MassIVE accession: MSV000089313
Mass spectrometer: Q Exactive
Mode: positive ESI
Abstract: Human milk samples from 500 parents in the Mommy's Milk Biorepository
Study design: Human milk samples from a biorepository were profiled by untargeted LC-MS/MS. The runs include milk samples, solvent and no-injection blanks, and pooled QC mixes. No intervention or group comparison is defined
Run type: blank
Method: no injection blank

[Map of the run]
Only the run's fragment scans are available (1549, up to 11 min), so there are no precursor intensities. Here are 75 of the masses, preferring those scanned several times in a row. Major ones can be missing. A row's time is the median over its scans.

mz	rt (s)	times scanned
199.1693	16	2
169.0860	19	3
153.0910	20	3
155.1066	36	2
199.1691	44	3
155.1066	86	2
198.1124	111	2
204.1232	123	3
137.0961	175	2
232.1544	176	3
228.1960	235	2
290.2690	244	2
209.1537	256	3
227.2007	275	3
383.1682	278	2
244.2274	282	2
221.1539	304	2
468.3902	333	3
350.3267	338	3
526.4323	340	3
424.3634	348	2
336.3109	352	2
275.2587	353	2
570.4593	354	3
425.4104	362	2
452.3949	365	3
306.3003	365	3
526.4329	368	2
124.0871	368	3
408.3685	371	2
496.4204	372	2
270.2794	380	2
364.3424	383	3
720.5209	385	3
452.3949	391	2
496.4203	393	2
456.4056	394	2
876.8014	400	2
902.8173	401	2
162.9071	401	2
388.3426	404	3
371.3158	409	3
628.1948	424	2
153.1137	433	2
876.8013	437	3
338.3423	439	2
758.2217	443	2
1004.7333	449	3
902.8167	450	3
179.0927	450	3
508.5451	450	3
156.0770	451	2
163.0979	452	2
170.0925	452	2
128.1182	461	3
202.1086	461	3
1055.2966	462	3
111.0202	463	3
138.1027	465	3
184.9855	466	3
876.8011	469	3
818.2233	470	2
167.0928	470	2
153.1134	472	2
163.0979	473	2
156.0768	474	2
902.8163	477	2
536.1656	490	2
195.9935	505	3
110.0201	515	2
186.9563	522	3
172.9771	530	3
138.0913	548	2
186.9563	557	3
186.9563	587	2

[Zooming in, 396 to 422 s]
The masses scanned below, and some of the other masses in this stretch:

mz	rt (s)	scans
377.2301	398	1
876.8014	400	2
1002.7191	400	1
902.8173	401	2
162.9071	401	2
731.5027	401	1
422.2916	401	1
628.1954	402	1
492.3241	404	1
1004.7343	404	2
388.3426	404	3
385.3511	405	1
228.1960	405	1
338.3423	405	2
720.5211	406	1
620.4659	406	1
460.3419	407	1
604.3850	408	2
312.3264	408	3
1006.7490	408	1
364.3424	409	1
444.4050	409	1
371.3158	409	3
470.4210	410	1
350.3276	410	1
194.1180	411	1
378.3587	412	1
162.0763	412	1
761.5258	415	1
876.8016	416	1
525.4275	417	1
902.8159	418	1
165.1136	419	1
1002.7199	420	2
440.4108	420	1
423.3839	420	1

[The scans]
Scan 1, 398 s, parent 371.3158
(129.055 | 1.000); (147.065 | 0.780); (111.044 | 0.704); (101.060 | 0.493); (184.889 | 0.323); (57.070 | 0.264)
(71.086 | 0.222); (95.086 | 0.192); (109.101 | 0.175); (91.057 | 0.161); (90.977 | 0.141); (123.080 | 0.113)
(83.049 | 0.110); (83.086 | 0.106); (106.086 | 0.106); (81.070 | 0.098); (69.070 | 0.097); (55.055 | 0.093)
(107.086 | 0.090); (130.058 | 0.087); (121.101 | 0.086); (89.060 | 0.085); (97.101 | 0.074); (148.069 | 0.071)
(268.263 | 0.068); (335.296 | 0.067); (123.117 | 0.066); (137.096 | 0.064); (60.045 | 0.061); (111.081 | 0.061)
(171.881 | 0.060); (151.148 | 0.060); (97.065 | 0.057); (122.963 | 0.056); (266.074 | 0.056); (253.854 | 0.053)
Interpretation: Likely Di(2-ethylhexyl) adipate, CCCCC(CC)COC(=O)CCCCC(=O)OCC(CC)CCCC or a close isomer (C22H42O4, [M+H]+). Likely class: Fatty Acyls.
Assigned peaks:
- m/z 151.148 C11H19+
- m/z 147.065 C6H11O4+
- m/z 137.096 C9H13O+
- m/z 129.055 C6H9O3+
- m/z 123.117 C9H15+
- m/z 123.080 C8H11O+
- m/z 121.101 C9H13+
- m/z 111.081 C7H11O+
- m/z 111.044 C6H7O2+
- m/z 109.101 C8H13+
- m/z 107.086 C8H11+
- m/z 101.060 C5H9O2+
- m/z 97.101 C7H13+
- m/z 97.065 C6H9O+
- m/z 95.086 C7H11+
- m/z 83.086 C6H11+
- m/z 83.049 C5H7O+
- m/z 81.070 C6H9+
- m/z 71.086 C5H11+
- m/z 69.070 C5H9+
- m/z 57.070 C4H9+
- m/z 55.055 C4H7+
Chance of each structure for C22H42O4 [M+H]+:
- 0.42 Di(2-ethylhexyl) adipate, CCCCC(CC)COC(=O)CCCCC(=O)OCC(CC)CCCC
- 0.58 other

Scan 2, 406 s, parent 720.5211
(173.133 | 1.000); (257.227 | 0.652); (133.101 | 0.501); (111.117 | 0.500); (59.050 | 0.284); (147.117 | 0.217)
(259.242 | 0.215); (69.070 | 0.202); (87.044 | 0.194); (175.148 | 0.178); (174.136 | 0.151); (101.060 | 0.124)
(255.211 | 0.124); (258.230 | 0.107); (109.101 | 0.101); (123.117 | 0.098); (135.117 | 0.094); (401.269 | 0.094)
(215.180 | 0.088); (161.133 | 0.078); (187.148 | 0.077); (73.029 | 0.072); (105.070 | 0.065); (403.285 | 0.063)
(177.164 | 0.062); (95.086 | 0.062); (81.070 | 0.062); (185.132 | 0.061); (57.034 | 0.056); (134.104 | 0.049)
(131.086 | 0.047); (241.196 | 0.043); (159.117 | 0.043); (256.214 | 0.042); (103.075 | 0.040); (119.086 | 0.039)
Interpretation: C45H70NO6+; most likely C45H66O6 as [M+NH4]+. No structure assigned. Likely class: Prenol lipids.
Assigned peaks:
- m/z 403.285 C25H39O4+
- m/z 401.269 C25H37O4+
- m/z 259.242 C19H31+
- m/z 257.227 C19H29+
- m/z 255.211 C19H27+
- m/z 241.196 C18H25+
- m/z 215.180 C16H23+
- m/z 187.148 C14H19+
- m/z 185.132 C14H17+
- m/z 177.164 C13H21+
- m/z 175.148 C13H19+
- m/z 173.133 C13H17+
- m/z 161.133 C12H17+
- m/z 159.117 C12H15+
- m/z 147.117 C11H15+
- m/z 135.117 C10H15+
- m/z 133.101 C10H13+
- m/z 131.086 C10H11+
- m/z 123.117 C9H15+
- m/z 111.117 C8H15+
- m/z 109.101 C8H13+
- m/z 105.070 C8H9+
- m/z 103.075 C5H11O2+
- m/z 101.060 C5H9O2+
- m/z 95.086 C7H11+
- m/z 87.044 C4H7O2+
- m/z 81.070 C6H9+
- m/z 73.029 C3H5O2+
- m/z 69.070 C5H9+
- m/z 59.050 C3H7O+
- m/z 57.034 C3H5O+
Chance of each structure for C45H66O6 [M+NH4]+:
- 0.10 CC(C)C1=CCC2C(=C1)CCC1C(C)(C(=O)OCC(CO)(CO)COC(=O)C3(C)CCCC4(C)c5ccc(C(C)C)cc5CCC34)CCCC21C (in silico)
- 0.90 other

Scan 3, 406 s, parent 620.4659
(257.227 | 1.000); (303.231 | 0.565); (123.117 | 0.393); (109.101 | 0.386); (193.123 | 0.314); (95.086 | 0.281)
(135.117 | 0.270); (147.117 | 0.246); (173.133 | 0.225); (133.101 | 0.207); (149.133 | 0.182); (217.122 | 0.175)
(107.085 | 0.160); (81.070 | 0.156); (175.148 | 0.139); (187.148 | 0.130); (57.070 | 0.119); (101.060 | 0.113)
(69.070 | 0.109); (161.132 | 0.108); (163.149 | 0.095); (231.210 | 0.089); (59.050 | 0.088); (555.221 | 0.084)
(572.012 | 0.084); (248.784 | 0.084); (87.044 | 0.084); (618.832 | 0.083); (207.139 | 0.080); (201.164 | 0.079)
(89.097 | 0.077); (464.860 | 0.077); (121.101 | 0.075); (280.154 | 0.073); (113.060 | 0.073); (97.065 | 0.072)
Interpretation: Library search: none. Candidate ion formulas, none certain: C33H67NO7P+, score 0.69. If right, neutral C33H66NO7P, [M+H]+. Under C33H67NO7P+: assigned ions: 303.231 C20H31O2+, 280.154 C15H22NO4+, 257.227 C19H29+, 231.210 C17H27+, 217.122 C14H17O2+, 207.139 C13H19O2+, 201.164 C15H21+, 193.123 C12H17O2+, 187.148 C14H19+, 175.148 C13H19+, 173.133 C13H17+, 163.149 C12H19+, 161.132 C12H17+, 149.133 C11H17+, 147.117 C11H15+, 135.117 C10H15+, 133.101 C10H13+, 123.117 C9H15+, 121.101 C9H13+, 113.060 C6H9O2+, 109.101 C8H13+, 107.085 C8H11+, 101.060 C5H9O2+, 97.065 C6H9O+, 95.086 C7H11+, 89.097 C5H13O+, 87.044 C4H7O2+, 81.070 C6H9+, 69.070 C5H9+, 59.050 C3H7O+, 57.070 C4H9+.

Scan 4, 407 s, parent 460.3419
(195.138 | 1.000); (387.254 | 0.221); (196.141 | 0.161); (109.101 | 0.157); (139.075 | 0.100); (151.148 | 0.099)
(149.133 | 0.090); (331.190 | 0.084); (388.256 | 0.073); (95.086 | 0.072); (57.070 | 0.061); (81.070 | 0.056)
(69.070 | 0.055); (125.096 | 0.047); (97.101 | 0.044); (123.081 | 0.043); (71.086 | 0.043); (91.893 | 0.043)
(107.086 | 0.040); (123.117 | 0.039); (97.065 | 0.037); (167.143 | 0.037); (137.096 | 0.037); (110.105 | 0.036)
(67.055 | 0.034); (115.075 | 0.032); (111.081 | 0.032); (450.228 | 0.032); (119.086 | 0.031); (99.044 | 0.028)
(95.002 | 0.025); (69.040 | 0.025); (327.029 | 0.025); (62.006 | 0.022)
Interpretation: C28H46NO4+; most likely C28H42O4 as [M+NH4]+. No structure assigned.
Assigned peaks:
- m/z 387.254 C24H35O4+ (C4H11N lost)
- m/z 331.190 C20H27O4+
- m/z 195.138 C12H19O2+
- m/z 151.148 C11H19+
- m/z 149.133 C11H17+
- m/z 139.075 C8H11O2+
- m/z 125.096 C8H13O+
- m/z 123.081 C8H11O+
- m/z 109.101 C8H13+
- m/z 97.101 C7H13+
- m/z 95.086 C7H11+
- m/z 81.070 C6H9+
- m/z 71.086 C5H11+
- m/z 69.070 C5H9+
- m/z 57.070 C4H9+

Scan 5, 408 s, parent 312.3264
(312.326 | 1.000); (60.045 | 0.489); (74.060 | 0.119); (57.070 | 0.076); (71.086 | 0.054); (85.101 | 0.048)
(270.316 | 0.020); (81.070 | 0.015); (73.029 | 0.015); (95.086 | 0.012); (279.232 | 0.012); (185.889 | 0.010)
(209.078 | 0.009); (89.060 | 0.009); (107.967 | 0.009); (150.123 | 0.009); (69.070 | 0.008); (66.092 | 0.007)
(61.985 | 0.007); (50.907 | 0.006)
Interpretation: Tentatively N-octadecylacetamide, CCCCCCCCCCCCCCCCCCNC(C)=O or a related isomer (C20H41NO, [M+H]+).
Assigned peaks:
- m/z 312.326 C20H42NO+ (precursor)
- m/z 85.101 C6H13+
- m/z 74.060 C3H8NO+
- m/z 71.086 C5H11+
- m/z 60.045 C2H6NO+
- m/z 57.070 C4H9+

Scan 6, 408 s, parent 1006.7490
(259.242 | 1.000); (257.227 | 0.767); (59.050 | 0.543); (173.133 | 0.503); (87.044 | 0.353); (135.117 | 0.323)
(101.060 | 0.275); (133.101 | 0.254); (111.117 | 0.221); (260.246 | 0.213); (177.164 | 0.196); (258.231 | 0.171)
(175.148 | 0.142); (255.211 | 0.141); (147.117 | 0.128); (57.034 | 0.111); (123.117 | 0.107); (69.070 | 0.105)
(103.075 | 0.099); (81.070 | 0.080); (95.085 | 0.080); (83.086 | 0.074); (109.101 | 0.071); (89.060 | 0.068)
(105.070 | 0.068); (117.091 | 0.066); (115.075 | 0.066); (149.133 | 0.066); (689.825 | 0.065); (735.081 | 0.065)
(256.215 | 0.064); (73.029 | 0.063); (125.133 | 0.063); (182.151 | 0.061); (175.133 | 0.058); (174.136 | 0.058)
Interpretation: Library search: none. No formula scored well. Low-mass fragments fit 173.133 C13H17+, 149.133 C11H17+, 147.117 C11H15+, 135.117 C10H15+, 133.101 C10H13+, 125.133 C9H17+, 123.117 C9H15+, 117.091 C6H13O2+, 115.075 C6H11O2+, 111.117 C8H15+, 109.101 C8H13+, 105.070 C8H9+, 103.075 C5H11O2+, 101.060 C5H9O2+, 95.085 C7H11+, 89.060 C4H9O2+, 87.044 C4H7O2+, 83.086 C6H11+, 81.070 C6H9+, 73.029 C3H5O2+, 69.070 C5H9+, 59.050 C3H7O+, 57.034 C3H5O+.

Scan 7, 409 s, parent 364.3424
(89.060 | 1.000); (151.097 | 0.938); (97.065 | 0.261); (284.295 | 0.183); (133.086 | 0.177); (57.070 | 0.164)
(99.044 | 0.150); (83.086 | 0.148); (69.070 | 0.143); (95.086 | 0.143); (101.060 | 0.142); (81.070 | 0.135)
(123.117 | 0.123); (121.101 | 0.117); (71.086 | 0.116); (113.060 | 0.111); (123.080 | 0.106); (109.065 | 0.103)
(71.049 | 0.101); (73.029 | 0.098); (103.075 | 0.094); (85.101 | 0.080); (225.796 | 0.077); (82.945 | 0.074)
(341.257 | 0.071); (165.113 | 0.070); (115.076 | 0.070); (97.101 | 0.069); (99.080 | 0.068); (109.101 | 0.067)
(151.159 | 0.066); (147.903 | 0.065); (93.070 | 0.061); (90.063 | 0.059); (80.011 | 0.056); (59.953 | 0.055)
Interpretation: Tentatively 2-[2-(2-tetradecoxyethoxy)ethoxy]ethanol, CCCCCCCCCCCCCCOCCOCCOCCO or a related isomer (C20H42O4, [M+NH4]+). Likely class: Organooxygen compounds.
Assigned peaks:
- m/z 284.295 C18H38NO+
- m/z 165.113 C7H17O4+
- m/z 151.097 C6H15O4+
- m/z 123.117 C9H15+
- m/z 123.080 C8H11O+
- m/z 121.101 C9H13+
- m/z 115.076 C6H11O2+
- m/z 113.060 C6H9O2+
- m/z 109.101 C8H13+
- m/z 109.065 C7H9O+
- m/z 103.075 C5H11O2+
- m/z 101.060 C5H9O2+
- m/z 99.080 C6H11O+
- m/z 99.044 C5H7O2+
- m/z 97.101 C7H13+
- m/z 97.065 C6H9O+
- m/z 95.086 C7H11+
- m/z 93.070 C7H9+
- m/z 85.101 C6H13+
- m/z 83.086 C6H11+
- m/z 81.070 C6H9+
- m/z 73.029 C3H5O2+
- m/z 71.086 C5H11+
- m/z 71.049 C4H7O+
- m/z 69.070 C5H9+
- m/z 57.070 C4H9+

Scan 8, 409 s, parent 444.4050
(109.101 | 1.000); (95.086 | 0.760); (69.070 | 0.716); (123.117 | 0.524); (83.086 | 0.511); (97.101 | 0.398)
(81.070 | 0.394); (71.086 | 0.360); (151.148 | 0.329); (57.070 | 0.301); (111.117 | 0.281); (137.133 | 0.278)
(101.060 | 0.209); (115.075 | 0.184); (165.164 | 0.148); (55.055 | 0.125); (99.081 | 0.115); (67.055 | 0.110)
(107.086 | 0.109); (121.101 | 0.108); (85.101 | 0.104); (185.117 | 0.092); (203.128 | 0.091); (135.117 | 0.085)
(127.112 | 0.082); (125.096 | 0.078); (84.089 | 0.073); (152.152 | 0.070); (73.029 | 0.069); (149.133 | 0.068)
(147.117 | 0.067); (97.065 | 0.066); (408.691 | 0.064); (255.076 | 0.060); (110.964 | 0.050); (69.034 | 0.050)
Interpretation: C26H54NO4+; most likely C26H50O4 as [M+NH4]+. No structure assigned.
Assigned peaks:
- m/z 203.128 C10H19O4+
- m/z 185.117 C10H17O3+
- m/z 165.164 C12H21+
- m/z 151.148 C11H19+
- m/z 149.133 C11H17+
- m/z 147.117 C11H15+
- m/z 137.133 C10H17+
- m/z 135.117 C10H15+
- m/z 127.112 C8H15O+
- m/z 125.096 C8H13O+
- m/z 123.117 C9H15+
- m/z 121.101 C9H13+
- m/z 115.075 C6H11O2+
- m/z 111.117 C8H15+
- m/z 109.101 C8H13+
- m/z 107.086 C8H11+
- m/z 101.060 C5H9O2+
- m/z 99.081 C6H11O+
- m/z 97.101 C7H13+
- m/z 97.065 C6H9O+
- m/z 95.086 C7H11+
- m/z 85.101 C6H13+
- m/z 83.086 C6H11+
- m/z 81.070 C6H9+
- m/z 73.029 C3H5O2+
- m/z 71.086 C5H11+
- m/z 69.070 C5H9+
- m/z 69.034 C4H5O+
- m/z 67.055 C5H7+
- m/z 57.070 C4H9+
- m/z 55.055 C4H7+

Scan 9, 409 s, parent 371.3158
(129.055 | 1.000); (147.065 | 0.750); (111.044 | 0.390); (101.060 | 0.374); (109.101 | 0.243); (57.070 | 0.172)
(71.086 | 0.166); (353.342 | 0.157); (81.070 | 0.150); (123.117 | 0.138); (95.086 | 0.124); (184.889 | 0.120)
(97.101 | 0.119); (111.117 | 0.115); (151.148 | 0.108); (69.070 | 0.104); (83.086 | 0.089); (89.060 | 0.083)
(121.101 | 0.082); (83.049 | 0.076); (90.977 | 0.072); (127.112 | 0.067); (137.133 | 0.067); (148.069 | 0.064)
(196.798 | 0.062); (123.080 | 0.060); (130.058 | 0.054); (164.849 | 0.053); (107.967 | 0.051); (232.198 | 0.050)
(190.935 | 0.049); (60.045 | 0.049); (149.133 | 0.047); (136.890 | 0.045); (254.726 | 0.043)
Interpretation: Likely Di(2-ethylhexyl) adipate, CCCCC(CC)COC(=O)CCCCC(=O)OCC(CC)CCCC or a close isomer (C22H42O4, [M+H]+). Likely class: Fatty Acyls.
Assigned peaks:
- m/z 151.148 C11H19+
- m/z 149.133 C11H17+
- m/z 147.065 C6H11O4+
- m/z 137.133 C10H17+
- m/z 129.055 C6H9O3+
- m/z 127.112 C8H15O+
- m/z 123.117 C9H15+
- m/z 123.080 C8H11O+
- m/z 121.101 C9H13+
- m/z 111.117 C8H15+
- m/z 111.044 C6H7O2+
- m/z 109.101 C8H13+
- m/z 101.060 C5H9O2+
- m/z 97.101 C7H13+
- m/z 95.086 C7H11+
- m/z 83.086 C6H11+
- m/z 83.049 C5H7O+
- m/z 81.070 C6H9+
- m/z 71.086 C5H11+
- m/z 69.070 C5H9+
- m/z 57.070 C4H9+
Chance of each structure for C22H42O4 [M+H]+:
- 0.42 Di(2-ethylhexyl) adipate, CCCCC(CC)COC(=O)CCCCC(=O)OCC(CC)CCCC
- 0.58 other

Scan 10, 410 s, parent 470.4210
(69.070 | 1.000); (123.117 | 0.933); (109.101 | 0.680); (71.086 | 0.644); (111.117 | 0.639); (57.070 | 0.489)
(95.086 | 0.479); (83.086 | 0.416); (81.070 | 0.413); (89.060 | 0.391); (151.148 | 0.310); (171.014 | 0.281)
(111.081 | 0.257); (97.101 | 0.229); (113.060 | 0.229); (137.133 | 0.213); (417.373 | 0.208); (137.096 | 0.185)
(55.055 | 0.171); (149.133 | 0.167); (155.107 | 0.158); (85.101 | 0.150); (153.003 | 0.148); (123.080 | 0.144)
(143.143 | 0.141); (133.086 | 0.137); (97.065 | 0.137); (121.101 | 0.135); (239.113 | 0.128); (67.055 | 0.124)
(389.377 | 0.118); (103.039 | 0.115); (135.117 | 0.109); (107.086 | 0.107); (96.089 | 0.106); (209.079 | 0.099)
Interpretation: C28H56NO4+; most likely C28H52O4 as [M+NH4]+. No structure assigned.
Assigned peaks:
- m/z 417.373 C28H49O2+ (2 H2O + NH3 lost)
- m/z 389.377 C27H49O+
- m/z 155.107 C9H15O2+
- m/z 151.148 C11H19+
- m/z 149.133 C11H17+
- m/z 143.143 C9H19O+
- m/z 137.133 C10H17+
- m/z 137.096 C9H13O+
- m/z 135.117 C10H15+
- m/z 123.117 C9H15+
- m/z 123.080 C8H11O+
- m/z 121.101 C9H13+
- m/z 113.060 C6H9O2+
- m/z 111.117 C8H15+
- m/z 111.081 C7H11O+
- m/z 109.101 C8H13+
- m/z 107.086 C8H11+
- m/z 103.039 C4H7O3+
- m/z 97.101 C7H13+
- m/z 97.065 C6H9O+
- m/z 95.086 C7H11+
- m/z 85.101 C6H13+
- m/z 83.086 C6H11+
- m/z 81.070 C6H9+
- m/z 71.086 C5H11+
- m/z 69.070 C5H9+
- m/z 67.055 C5H7+
- m/z 57.070 C4H9+
- m/z 55.055 C4H7+

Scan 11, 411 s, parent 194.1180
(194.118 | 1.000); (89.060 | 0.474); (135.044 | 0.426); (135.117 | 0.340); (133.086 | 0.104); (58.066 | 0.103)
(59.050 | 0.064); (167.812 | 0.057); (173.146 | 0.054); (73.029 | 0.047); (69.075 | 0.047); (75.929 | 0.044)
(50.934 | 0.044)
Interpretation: Ion formula C11H16NO2+; adduct and structure open.
Assigned peaks:
- m/z 194.118 C11H16NO2+ (precursor)
- m/z 135.117 C10H15+ (CHNO2 lost)
- m/z 135.044 C8H7O2+ (C3H9N lost)
- m/z 73.029 C3H5O2+
- m/z 59.050 C3H7O+
- m/z 58.066 C3H8N+
Chance of each structure:
- 0.22 (3-carboxyphenyl)methyl-trimethylazanium, C[N+](C)(C)Cc1cccc(C(=O)O)c1 as [M]+
- 0.17 (4-carboxyphenyl)methyl-trimethylazanium, C[N+](C)(C)Cc1ccc(C(=O)O)cc1 as [M]+
- 0.11 1,3-Benzodioxolylbutanamine, CCC(N)Cc1ccc2c(c1)OCO2 as [M+H]+
- 0.03 C[N+](C)(C)CC(=O)c1ccc(O)cc1 as [M]+ (in silico)
- 0.47 other

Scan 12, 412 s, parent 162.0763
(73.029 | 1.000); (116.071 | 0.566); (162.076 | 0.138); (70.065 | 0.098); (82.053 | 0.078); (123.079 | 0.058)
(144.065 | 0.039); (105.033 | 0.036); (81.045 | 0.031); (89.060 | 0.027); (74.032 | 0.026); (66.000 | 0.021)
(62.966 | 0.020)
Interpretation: Ion formula C6H12NO4+; adduct and structure open.
Assigned peaks:
- m/z 162.076 C6H12NO4+ (precursor)
- m/z 116.071 C5H10NO2+ (CH2O2 lost)
- m/z 73.029 C3H5O2+ (C3H7NO2 lost)
- m/z 70.065 C4H8N+ (C2H4O4 lost)

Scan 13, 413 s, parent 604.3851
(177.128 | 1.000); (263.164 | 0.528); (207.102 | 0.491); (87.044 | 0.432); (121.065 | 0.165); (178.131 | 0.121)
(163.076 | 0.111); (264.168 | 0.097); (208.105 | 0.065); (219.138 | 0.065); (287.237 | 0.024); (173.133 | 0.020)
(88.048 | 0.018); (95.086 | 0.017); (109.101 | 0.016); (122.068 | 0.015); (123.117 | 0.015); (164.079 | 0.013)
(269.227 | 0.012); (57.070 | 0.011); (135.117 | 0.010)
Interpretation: Likely Cc1cc(CCC(=O)OCCOCCOCCOC(=O)CCc2cc(C)c(O)c(C(C)(C)C)c2)cc(C(C)(C)C)c1O (C34H50O8, [M+NH4]+). Likely class: Benzene and substituted derivatives.
Assigned peaks:
- m/z 263.164 C16H23O3+ (piece *CCOC(=O)CCc1cc(C)c(O)c(C(C)(C)C)c1)
- m/z 219.138 C14H19O2+ (piece *C(=O)CCc1cc(C)c(O)c(C(C)(C)C)c1)
- m/z 207.102 C12H15O3+
- m/z 177.128 C12H17O+ (piece *Cc1cc(C)c(O)c(C(C)(C)C)c1)
- m/z 163.076 C10H11O2+
- m/z 121.065 C8H9O+
- m/z 87.044 C4H7O2+
Chance of each structure for C34H50O8 [M+NH4]+:
- 0.85 Cc1cc(CCC(=O)OCCOCCOCCOC(=O)CCc2cc(C)c(O)c(C(C)(C)C)c2)cc(C(C)(C)C)c1O
- 0.15 other

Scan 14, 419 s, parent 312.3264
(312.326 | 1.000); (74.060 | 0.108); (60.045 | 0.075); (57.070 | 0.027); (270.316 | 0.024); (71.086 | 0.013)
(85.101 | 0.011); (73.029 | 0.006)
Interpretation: C20H42NO+; most likely C20H41NO as [M+H]+. No structure assigned.
Assigned peaks:
- m/z 312.326 C20H42NO+ (precursor)
- m/z 270.316 C18H40N+ (C2H2O lost)
- m/z 85.101 C6H13+
- m/z 74.060 C3H8NO+
- m/z 71.086 C5H11+
- m/z 60.045 C2H6NO+
- m/z 57.070 C4H9+

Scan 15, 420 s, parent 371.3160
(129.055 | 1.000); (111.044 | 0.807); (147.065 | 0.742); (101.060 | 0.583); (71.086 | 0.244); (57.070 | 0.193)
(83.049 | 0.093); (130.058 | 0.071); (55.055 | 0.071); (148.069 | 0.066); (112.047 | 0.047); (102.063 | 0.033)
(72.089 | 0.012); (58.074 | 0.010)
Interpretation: Level 2: Di(2-ethylhexyl) adipate | C22H42O4 | [M+H]+ | CCCCC(CC)COC(=O)CCCCC(=O)OCC(CC)CCCC. Belongs to Lipids and lipid-like molecules > Fatty Acyls.
Assigned peaks:
- m/z 147.065 C6H11O4+
- m/z 129.055 C6H9O3+
- m/z 111.044 C6H7O2+
- m/z 101.060 C5H9O2+
- m/z 83.049 C5H7O+
- m/z 71.086 C5H11+
- m/z 57.070 C4H9+ (piece *CCCC)
- m/z 55.055 C4H7+

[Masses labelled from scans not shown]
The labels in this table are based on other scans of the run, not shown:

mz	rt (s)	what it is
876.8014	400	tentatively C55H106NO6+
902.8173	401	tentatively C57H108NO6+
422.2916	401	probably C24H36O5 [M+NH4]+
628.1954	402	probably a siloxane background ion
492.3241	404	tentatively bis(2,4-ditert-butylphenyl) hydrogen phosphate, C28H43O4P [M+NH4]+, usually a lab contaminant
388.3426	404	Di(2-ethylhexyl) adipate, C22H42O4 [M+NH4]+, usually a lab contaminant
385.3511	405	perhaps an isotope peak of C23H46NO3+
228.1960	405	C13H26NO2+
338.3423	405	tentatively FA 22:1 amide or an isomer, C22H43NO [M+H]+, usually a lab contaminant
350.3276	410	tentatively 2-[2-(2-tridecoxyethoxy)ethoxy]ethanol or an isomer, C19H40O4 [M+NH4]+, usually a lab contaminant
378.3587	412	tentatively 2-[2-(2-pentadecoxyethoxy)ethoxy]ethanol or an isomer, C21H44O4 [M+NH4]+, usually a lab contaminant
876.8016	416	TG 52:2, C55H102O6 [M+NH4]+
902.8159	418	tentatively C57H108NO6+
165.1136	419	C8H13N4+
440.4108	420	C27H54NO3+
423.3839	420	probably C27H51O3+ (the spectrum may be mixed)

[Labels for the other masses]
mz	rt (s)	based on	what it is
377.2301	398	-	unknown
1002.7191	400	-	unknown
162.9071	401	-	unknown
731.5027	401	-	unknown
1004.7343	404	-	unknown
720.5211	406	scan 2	probably C45H66O6 [M+NH4]+
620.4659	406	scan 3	unknown
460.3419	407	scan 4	probably C28H42O4 [M+NH4]+
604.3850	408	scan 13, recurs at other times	likely Cc1cc(CCC(=O)OCCOCCOCCOC(=O)CCc2cc(C)c(O)c(C(C)(C)C)c2)cc(C(C)(C)C)c1O, C34H50O8 [M+NH4]+, usually a lab contaminant (perhaps background, or a peak's tail)
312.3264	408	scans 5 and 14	tentatively N-octadecylacetamide or an isomer, C20H41NO [M+H]+
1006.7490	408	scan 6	unknown
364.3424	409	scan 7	tentatively 2-[2-(2-tetradecoxyethoxy)ethoxy]ethanol or an isomer, C20H42O4 [M+NH4]+, usually a lab contaminant
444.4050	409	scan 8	probably C26H50O4 [M+NH4]+
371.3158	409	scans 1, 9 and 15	likely Di(2-ethylhexyl) adipate or an isomer, C22H42O4 [M+H]+, usually a lab contaminant
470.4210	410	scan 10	probably C28H52O4 [M+NH4]+
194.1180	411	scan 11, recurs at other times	C11H16NO2+ (perhaps background, or a peak's tail)
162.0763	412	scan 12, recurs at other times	C6H12NO4+ (perhaps background, or a peak's tail)
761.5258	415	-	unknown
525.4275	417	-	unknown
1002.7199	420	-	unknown